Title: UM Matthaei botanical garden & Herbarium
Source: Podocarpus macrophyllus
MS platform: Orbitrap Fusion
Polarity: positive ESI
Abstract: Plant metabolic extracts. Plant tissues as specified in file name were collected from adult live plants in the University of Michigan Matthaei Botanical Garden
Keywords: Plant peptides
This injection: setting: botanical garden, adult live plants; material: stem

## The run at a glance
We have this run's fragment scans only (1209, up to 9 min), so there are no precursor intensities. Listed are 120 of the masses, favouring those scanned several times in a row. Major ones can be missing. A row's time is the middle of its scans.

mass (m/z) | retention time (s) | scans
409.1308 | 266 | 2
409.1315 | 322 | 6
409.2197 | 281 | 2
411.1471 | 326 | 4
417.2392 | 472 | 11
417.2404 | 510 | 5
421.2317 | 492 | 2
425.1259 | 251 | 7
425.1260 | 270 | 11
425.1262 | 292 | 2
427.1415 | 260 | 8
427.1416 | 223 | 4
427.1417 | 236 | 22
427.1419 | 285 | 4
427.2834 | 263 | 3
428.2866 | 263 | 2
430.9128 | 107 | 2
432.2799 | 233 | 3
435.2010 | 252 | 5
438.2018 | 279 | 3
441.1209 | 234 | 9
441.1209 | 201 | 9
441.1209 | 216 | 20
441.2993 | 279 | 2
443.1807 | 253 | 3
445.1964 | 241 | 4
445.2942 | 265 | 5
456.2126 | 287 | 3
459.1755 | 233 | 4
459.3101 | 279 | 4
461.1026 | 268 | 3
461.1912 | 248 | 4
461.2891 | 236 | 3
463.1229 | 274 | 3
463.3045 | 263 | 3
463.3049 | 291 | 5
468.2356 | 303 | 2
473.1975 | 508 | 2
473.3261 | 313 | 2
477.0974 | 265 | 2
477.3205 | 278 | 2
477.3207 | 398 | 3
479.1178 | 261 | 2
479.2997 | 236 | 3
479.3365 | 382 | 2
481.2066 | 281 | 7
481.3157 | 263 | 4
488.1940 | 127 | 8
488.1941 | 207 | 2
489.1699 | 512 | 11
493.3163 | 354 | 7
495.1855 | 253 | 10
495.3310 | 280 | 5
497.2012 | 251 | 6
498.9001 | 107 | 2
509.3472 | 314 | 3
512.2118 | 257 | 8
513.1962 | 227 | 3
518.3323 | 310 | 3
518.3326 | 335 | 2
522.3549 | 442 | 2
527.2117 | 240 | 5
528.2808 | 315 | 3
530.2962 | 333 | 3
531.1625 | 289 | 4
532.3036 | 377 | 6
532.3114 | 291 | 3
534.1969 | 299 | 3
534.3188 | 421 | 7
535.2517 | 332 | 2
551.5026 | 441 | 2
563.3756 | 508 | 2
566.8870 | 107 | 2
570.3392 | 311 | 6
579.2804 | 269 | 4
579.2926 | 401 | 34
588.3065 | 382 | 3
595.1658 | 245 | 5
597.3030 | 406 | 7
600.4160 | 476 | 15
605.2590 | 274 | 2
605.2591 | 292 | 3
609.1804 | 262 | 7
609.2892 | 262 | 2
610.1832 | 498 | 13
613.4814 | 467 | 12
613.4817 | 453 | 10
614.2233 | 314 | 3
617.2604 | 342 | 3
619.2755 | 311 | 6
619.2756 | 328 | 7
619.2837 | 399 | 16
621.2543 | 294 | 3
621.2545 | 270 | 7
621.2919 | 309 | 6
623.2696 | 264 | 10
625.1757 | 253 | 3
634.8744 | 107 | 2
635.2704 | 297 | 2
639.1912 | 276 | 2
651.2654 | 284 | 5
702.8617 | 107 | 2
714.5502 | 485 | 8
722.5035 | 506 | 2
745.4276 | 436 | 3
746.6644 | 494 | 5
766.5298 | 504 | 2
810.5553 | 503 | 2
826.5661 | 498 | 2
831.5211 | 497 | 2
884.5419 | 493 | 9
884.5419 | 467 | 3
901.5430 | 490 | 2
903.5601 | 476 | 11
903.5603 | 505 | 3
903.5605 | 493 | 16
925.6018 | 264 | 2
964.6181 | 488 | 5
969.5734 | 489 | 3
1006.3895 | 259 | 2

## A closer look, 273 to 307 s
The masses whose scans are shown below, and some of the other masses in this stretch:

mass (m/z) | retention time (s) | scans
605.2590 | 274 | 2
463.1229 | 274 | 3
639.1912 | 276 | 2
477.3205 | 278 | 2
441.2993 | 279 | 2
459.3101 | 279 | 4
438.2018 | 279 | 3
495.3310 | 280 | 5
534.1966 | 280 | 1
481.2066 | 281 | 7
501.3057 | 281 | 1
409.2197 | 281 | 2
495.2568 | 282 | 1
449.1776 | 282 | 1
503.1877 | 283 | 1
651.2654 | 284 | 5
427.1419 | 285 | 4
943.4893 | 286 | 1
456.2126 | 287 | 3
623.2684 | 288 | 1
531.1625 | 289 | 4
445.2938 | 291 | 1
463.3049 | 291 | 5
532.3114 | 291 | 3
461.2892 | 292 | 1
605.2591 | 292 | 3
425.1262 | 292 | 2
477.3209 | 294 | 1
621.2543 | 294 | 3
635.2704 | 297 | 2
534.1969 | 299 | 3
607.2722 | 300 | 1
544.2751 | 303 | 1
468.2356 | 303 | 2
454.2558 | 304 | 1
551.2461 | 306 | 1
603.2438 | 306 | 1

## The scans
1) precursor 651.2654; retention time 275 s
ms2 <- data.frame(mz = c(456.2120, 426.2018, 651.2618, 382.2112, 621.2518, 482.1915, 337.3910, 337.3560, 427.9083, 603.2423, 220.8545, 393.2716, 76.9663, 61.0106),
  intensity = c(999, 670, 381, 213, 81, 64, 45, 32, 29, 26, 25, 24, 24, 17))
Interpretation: Tentative composition C33H39N4O10+. A better scan would help confirm this. (p = 0.72).
Peak assignments:
651.2618 = precursor
482.1915 = C25H28N3O7+
456.2120 = C24H30N3O6+
426.2018 = C23H28N3O5+
382.2112 = C19H30N2O6+•

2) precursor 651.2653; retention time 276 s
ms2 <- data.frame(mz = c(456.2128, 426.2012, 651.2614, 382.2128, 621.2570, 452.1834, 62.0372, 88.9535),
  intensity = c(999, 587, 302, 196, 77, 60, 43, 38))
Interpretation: Tentative composition C33H39N4O10+. A better scan would help confirm this. (p = 0.72).
Peak assignments:
651.2614 = precursor
621.2570 = C32H37N4O9+ (loss of CH2O)
456.2128 = C24H30N3O6+
426.2012 = C20H30N2O8+•
382.2128 = C22H28N3O3+

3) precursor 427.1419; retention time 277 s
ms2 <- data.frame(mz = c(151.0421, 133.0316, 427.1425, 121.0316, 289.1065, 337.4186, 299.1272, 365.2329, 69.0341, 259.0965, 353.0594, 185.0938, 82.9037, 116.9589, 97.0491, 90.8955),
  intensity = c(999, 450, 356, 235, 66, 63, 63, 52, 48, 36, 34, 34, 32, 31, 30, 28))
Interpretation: Tentative composition C20H27O8S+. This ion alone may not settle the call. (p = 0.61).
Peak assignments:
427.1425 = precursor
299.1272 = C18H19O4+
289.1065 = C16H17O5+
151.0421 = C5H11O3S+
133.0316 = C5H9O2S+
121.0316 = C4H9O2S+
69.0341 = C4H5O+

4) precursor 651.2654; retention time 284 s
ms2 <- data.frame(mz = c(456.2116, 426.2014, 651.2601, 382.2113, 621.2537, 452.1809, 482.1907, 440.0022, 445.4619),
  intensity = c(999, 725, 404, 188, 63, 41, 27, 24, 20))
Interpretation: Tentative composition C33H39N4O10+. A better scan would help confirm this. (p = 0.72).
Peak assignments:
651.2601 = precursor
456.2116 = C21H32N2O9+•
452.1809 = C24H26N3O6+
426.2014 = C23H28N3O5+
382.2113 = C19H30N2O6+•

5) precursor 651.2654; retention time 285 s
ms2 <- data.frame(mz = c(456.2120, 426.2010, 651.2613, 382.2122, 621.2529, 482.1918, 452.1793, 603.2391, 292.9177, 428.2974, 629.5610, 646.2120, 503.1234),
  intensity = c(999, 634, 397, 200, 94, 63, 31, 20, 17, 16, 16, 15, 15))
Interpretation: Tentative composition C33H39N4O10+. A better scan would help confirm this. (p = 0.72).
Peak assignments:
651.2613 = precursor
482.1918 = C25H28N3O7+
456.2120 = C24H30N3O6+
426.2010 = C20H30N2O8+•
382.2122 = C22H28N3O3+

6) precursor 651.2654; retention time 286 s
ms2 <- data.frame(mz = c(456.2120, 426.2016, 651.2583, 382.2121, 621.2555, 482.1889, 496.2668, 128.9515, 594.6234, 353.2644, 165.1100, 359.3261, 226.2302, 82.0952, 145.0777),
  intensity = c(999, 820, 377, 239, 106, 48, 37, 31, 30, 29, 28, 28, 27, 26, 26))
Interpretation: C33H39N4O10+; most likely C33H38N4O10 as [M+H]+. No structure assigned. A better scan would help confirm this. (p = 0.86).
Peak assignments:
621.2555 = C32H37N4O9+ (loss of CH2O)
456.2120 = C24H30N3O6+
426.2016 = C23H28N3O5+
382.2121 = C22H28N3O3+

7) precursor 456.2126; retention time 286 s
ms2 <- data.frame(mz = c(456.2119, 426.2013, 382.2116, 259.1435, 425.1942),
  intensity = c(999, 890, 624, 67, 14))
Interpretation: Ion formula C24H30N3O6+; adduct and structure open. A better scan would help confirm this. (p = 0.93).
Peak assignments:
456.2119 = precursor
426.2013 = C23H28N3O5+ (loss of CH2O)
382.2116 = C22H28N3O3+ (loss of C2H2O3)
259.1435 = C15H19N2O2+

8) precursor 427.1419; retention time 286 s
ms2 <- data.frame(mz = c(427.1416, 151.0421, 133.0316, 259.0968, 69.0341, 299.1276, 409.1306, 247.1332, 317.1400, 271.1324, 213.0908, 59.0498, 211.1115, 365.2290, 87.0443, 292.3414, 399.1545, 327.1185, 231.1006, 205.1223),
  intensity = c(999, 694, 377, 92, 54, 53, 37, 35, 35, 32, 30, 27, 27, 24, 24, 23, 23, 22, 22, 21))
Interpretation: Candidate ion formulas, none certain: C20H27O8S+ 0.78. Top candidate: [M+H]+ of C20H26O8S. Under C20H27O8S+: assigned ions: 409.1306 C20H25O7S+, 299.1276 C18H19O4+, 271.1324 C17H19O3+, 259.0968 C15H15O4+, 247.1332 C15H19O3+, 213.0908 C14H13O2+, 151.0421 C5H11O3S+, 133.0316 C5H9O2S+, 69.0341 C4H5O+.

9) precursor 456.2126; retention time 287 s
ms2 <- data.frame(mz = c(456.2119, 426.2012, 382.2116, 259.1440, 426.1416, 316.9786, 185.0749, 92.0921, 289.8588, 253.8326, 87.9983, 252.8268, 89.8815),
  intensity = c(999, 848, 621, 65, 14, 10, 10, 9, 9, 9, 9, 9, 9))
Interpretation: Tentative composition C24H30N3O6+. A better scan would help confirm this.

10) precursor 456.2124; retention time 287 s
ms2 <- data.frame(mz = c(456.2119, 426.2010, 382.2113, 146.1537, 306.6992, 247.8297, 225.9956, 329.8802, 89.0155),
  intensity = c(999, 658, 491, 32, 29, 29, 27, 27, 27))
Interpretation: Ion formula C24H30N3O6+; adduct and structure open. A better scan would help confirm this.

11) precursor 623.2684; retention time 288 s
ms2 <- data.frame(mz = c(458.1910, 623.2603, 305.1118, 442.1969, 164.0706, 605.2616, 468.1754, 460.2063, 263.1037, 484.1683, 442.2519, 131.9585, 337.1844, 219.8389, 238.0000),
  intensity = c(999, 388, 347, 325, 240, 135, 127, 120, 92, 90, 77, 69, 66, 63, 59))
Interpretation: Tentative composition C32H39N4O9+. A better scan would help confirm this.

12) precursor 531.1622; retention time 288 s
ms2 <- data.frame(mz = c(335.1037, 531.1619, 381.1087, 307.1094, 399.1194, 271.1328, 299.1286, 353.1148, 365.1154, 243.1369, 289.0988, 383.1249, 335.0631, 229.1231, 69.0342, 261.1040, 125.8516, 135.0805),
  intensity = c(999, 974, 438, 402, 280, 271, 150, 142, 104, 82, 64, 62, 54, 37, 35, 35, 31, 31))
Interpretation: C24H32ClO11+; most likely C24H31ClO11 as [M+H]+. No structure assigned. (p = 0.76). Likely class: Naphthopyrans.
Peak assignments:
531.1619 = precursor
383.1249 = C19H24ClO6+
365.1154 = C19H22ClO5+
353.1148 = C18H22ClO5+
335.1037 = C18H20ClO4+
307.1094 = C17H20ClO3+
299.1286 = C18H19O4+
289.0988 = C17H18ClO2+
271.1328 = C17H19O3+
Structure candidates for C24H31ClO11 [M+H]+, most likely first:
CC(C)c1oc(=O)cc2c1C(OC1OCC(O)(CO)C1O)C1OC(=O)C3(C)C(O)C(O)C(Cl)C2(C)C13 (28%)
none of these (72%)

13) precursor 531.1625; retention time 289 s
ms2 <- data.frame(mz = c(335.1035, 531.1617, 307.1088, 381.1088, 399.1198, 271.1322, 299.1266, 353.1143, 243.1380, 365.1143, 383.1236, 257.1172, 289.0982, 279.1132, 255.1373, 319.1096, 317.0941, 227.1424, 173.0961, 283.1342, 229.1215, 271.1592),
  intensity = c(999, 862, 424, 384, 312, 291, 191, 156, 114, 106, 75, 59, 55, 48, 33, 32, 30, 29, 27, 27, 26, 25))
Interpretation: C24H32ClO11+; most likely C24H31ClO11 as [M+H]+. No structure assigned. (p = 0.76). Likely class: Naphthopyrans.
Peak assignments:
531.1617 = precursor
399.1198 = C19H24ClO7+
365.1143 = C19H22ClO5+
353.1143 = C18H22ClO5+
307.1088 = C17H20ClO3+
299.1266 = C12H24ClO6+
271.1322 = C17H19O3+
257.1172 = C16H17O3+
243.1380 = C16H19O2+
Structure candidates for C24H31ClO11 [M+H]+, most likely first:
CC(C)c1oc(=O)cc2c1C(OC1OCC(O)(CO)C1O)C1OC(=O)C3(C)C(O)C(O)C(Cl)C2(C)C13 (28%)
none of these (72%)

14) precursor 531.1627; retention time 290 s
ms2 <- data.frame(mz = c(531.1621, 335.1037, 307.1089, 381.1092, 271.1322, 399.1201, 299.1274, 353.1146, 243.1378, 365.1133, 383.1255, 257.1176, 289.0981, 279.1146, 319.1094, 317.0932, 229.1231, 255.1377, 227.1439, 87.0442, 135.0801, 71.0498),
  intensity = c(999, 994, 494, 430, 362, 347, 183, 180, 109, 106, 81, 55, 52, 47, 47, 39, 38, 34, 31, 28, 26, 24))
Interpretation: C24H32ClO11+; most likely C24H31ClO11 as [M+H]+. No structure assigned. (p = 0.76).
Peak assignments:
531.1621 = precursor
399.1201 = C19H24ClO7+
383.1255 = C19H24ClO6+
381.1092 = C19H22ClO6+
353.1146 = C18H22ClO5+
335.1037 = C18H20ClO4+
319.1094 = C18H20ClO3+
307.1089 = C17H20ClO3+
299.1274 = C18H19O4+
279.1146 = C16H20ClO2+
271.1322 = C17H19O3+
257.1176 = C16H17O3+
243.1378 = C16H19O2+
Structure candidates for C24H31ClO11 [M+H]+, most likely first:
CC(C)c1oc(=O)cc2c1C(OC1OCC(O)(CO)C1O)C1OC(=O)C3(C)C(O)C(O)C(Cl)C2(C)C13 (28%)
none of these (72%)

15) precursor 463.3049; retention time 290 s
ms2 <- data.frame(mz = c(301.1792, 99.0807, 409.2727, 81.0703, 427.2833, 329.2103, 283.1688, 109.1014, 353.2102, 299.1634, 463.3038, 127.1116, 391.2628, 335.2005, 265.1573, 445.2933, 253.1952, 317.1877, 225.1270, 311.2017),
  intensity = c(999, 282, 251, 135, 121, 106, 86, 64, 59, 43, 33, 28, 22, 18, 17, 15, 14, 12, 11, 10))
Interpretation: [M+H-H2O]+, C27H44O7, CC(C)(O)CCC(O)C(C)(O)C1CCC2(O)C3=CC(=O)C4CC(O)C(O)CC4(C)C3CCC12C, Ecdysterone [level 2].
Peak assignments:
463.3038 = precursor
427.2833 = C27H39O4+ (loss of 2 H2O)
391.2628 = C27H35O2+
301.1792 = C19H25O3+
253.1952 = C19H25+
127.1116 = C8H15O+
109.1014 = C8H13+
99.0807 = C6H11O+
81.0703 = C6H9+

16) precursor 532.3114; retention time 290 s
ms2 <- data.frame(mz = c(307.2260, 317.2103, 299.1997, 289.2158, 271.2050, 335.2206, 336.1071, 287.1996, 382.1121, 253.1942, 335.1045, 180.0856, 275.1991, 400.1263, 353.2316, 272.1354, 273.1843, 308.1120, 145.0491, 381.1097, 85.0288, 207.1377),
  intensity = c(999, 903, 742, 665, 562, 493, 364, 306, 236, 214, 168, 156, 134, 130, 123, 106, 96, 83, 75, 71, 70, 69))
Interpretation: C26H46NO10+; most likely C26H42O10 as [M+NH4]+. No structure assigned.

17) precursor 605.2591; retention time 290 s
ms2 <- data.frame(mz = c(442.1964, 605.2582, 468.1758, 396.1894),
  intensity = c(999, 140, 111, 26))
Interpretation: Tentative composition C32H37N4O8+. This ion alone may not settle the call. (p = 0.76).
Peak assignments:
605.2582 = precursor
468.1758 = C24H26N3O7+
442.1964 = C23H28N3O6+

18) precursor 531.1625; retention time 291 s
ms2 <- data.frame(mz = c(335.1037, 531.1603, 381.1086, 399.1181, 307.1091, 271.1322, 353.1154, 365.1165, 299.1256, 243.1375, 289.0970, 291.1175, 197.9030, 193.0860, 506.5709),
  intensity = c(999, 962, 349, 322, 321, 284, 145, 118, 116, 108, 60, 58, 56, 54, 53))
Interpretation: C24H32ClO11+; most likely C24H31ClO11 as [M+H]+. No structure assigned. (p = 0.76).
Peak assignments:
531.1603 = precursor
365.1165 = C19H22ClO5+
353.1154 = C18H22ClO5+
335.1037 = C18H20ClO4+
307.1091 = C17H20ClO3+
299.1256 = C12H24ClO6+
291.1175 = C23H15+
271.1322 = C17H19O3+
243.1375 = C16H19O2+
193.0860 = C11H13O3+
Structure candidates for C24H31ClO11 [M+H]+, most likely first:
CC(C)c1oc(=O)cc2c1C(OC1OCC(O)(CO)C1O)C1OC(=O)C3(C)C(O)C(O)C(Cl)C2(C)C13 (28%)
none of these (72%)

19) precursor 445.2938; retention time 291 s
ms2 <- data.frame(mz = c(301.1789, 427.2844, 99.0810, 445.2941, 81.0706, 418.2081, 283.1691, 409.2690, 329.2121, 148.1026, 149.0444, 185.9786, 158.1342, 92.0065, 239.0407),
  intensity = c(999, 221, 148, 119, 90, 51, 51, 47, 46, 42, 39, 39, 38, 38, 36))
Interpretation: Ion formula C27H41O5+; adduct and structure open.

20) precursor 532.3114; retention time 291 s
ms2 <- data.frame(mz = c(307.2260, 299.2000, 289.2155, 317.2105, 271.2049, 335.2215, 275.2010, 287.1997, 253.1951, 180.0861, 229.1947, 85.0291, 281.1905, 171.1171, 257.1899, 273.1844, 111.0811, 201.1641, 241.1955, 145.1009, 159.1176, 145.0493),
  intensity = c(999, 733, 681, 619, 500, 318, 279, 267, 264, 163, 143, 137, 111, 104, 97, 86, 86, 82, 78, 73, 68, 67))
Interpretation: C26H46NO10+; most likely C26H42O10 as [M+NH4]+. No structure assigned. (p = 0.99). Likely class: Prenol lipids.
Peak assignments:
335.2215 = C20H31O4+
289.2155 = C19H29O2+
281.1905 = C20H25O+
275.2010 = C18H27O2+
273.1844 = C18H25O2+
271.2049 = C19H27O+
257.1899 = C18H25O+
253.1951 = C19H25+
241.1955 = C18H25+
229.1947 = C17H25+
201.1641 = C15H21+
180.0861 = C6H14NO5+
171.1171 = C13H15+
159.1176 = C12H15+
145.1009 = C11H13+
145.0493 = C6H9O4+
111.0811 = C7H11O+
85.0291 = C4H5O2+

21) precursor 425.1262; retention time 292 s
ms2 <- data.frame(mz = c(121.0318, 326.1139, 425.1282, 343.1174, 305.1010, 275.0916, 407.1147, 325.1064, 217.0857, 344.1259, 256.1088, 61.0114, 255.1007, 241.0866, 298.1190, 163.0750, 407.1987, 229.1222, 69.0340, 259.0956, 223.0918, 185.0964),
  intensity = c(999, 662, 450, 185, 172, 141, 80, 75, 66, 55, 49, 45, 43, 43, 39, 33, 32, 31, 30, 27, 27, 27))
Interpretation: [M+H]+ of C20H24O8S; a weak lead is C[S+]([O-])CC(C)(O)C1OC(=O)C=C2C3(C)C4OC4CC4(C)C(=O)OC(C43)C3OC231 or something close to it. (p = 0.51).
Peak assignments:
425.1282 = precursor
343.1174 = C19H19O6+
325.1064 = C19H17O5+
275.0916 = C15H15O5+
241.0866 = C15H13O3+
217.0857 = C13H13O3+
121.0318 = C4H9O2S+
61.0114 = C2H5S+

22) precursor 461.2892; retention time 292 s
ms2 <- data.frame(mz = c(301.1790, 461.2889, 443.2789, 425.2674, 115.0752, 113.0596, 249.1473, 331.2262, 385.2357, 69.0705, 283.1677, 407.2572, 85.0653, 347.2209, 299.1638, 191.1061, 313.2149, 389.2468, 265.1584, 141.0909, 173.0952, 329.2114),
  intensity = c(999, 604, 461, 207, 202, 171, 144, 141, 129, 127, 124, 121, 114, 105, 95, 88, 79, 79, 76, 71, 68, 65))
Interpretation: Ion formula C27H41O6+; adduct and structure open.

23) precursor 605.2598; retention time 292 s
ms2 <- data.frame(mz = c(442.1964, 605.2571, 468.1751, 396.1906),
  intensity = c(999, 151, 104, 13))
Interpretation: Tentative composition C31H41O12+. This ion alone may not settle the call.

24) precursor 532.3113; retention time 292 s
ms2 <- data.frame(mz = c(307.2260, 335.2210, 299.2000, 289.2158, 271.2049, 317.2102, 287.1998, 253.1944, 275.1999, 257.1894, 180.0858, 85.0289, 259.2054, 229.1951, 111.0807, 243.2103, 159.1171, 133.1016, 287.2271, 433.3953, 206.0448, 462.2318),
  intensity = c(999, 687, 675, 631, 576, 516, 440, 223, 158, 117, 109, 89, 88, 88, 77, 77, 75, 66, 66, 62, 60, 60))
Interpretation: C26H46NO10+; most likely C26H42O10 as [M+NH4]+. No structure assigned.

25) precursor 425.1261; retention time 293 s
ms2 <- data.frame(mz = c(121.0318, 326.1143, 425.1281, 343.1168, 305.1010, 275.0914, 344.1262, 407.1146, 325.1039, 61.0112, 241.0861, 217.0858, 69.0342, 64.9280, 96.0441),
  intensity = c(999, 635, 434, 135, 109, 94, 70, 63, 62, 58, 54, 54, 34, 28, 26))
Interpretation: [M+H]+ of C20H24O8S; a weak lead is C[S+]([O-])CC(C)(O)C1OC(=O)C=C2C3(C)C4OC4CC4(C)C(=O)OC(C43)C3OC231 or something close to it. (p = 0.51).
Peak assignments:
425.1281 = precursor
343.1168 = C19H19O6+
326.1143 = C19H18O5+•
275.0914 = C15H15O5+
241.0861 = C15H13O3+
217.0858 = C13H13O3+
121.0318 = C4H9O2S+
61.0112 = C2H5S+

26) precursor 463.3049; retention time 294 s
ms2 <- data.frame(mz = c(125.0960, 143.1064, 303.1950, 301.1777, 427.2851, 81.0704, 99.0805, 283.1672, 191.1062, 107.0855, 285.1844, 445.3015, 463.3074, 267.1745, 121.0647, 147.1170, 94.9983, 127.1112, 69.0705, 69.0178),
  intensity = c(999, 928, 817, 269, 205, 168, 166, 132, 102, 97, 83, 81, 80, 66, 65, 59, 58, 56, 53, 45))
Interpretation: Ion formula C27H43O6+; adduct and structure open. (p = 1.00). Likely class: Steroids and steroid derivatives.
Peak assignments:
463.3074 = precursor
427.2851 = C27H39O4+ (loss of 2 H2O)
303.1950 = C19H27O3+
285.1844 = C19H25O2+
191.1062 = C12H15O2+
147.1170 = C11H15+
143.1064 = C8H15O2+
127.1112 = C8H15O+
125.0960 = C8H13O+
121.0647 = C8H9O+
107.0855 = C8H11+
99.0805 = C6H11O+
81.0704 = C6H9+
69.0705 = C5H9+
Structure candidates, most likely first:
shidasterone, CC1(C)CCC(C(C)(O)C2CCC3(O)C4=CC(=O)C5CC(O)C(O)CC5(C)C4CCC23C)O1 as [M+H]+ (7%)
Ecdysterone, CC(C)(O)CCC(O)C(C)(O)C1CCC2(O)C3=CC(=O)C4CC(O)C(O)CC4(C)C3CCC12C as [M+H-H2O]+ (5%)
CC(C)=CCC(O)C(C)(O)C1CCC2(O)C3=CC(=O)C4CC(O)C(O)CC4(C)C3CCC12C as [M+H]+ (3%)
none of these (85%)

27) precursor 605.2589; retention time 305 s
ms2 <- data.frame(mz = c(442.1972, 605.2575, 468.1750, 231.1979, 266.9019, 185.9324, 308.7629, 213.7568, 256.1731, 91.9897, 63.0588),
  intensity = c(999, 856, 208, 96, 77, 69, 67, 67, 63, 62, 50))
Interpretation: Tentative composition C28H43O14+. The selected precursor is its M+2 isotope peak.

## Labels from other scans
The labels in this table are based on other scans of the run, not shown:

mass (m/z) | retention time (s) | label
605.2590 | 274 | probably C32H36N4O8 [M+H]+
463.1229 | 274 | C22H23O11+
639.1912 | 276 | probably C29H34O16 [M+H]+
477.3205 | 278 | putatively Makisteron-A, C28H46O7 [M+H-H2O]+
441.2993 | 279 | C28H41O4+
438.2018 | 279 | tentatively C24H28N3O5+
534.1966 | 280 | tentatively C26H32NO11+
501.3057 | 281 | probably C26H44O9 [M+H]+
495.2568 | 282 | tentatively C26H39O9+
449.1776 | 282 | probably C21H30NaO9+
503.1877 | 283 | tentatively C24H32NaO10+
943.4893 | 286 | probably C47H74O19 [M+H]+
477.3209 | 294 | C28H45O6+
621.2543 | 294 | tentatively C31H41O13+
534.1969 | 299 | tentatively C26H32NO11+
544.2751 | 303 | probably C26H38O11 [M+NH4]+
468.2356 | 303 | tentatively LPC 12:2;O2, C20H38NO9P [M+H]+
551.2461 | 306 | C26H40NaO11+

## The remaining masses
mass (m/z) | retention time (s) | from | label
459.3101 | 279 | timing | probably [M+H-2H2O]+ of the molecule that gives 477.3205 (putatively Makisteron-A)
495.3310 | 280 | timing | probably [M+H]+ of the molecule that gives 477.3205 (putatively Makisteron-A)
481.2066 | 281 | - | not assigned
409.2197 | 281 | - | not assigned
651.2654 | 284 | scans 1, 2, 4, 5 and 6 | probably C33H38N4O10 [M+H]+
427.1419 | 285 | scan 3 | tentatively C20H27O8S+
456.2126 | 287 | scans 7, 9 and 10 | probably C24H30N3O6+
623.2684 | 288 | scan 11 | tentatively C32H39N4O9+
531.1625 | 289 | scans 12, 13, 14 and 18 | probably C24H31ClO11 [M+H]+
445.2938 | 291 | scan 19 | probably C27H41O5+
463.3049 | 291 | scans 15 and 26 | putatively Ecdysterone, C27H44O7 [M+H-H2O]+
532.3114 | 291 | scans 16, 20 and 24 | probably C26H42O10 [M+NH4]+
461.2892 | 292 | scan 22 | probably C27H41O6+
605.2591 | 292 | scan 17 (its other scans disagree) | tentatively C32H37N4O8+
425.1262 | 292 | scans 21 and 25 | tentatively C[S+]([O-])CC(C)(O)C1OC(=O)C=C2C3(C)C4OC4CC4(C)C(=O)OC(C43)C3OC231 or an isomer, C20H24O8S [M+H]+
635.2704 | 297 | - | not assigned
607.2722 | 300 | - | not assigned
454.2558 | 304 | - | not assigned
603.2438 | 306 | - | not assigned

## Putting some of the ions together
- At 278 s, 3 masses probably come from one molecule, putatively Makisteron-A (C28H46O7): 477.3205 [M+H-H2O]+, 495.3310 [M+H]+ and 459.3101 [M+H-2H2O]+.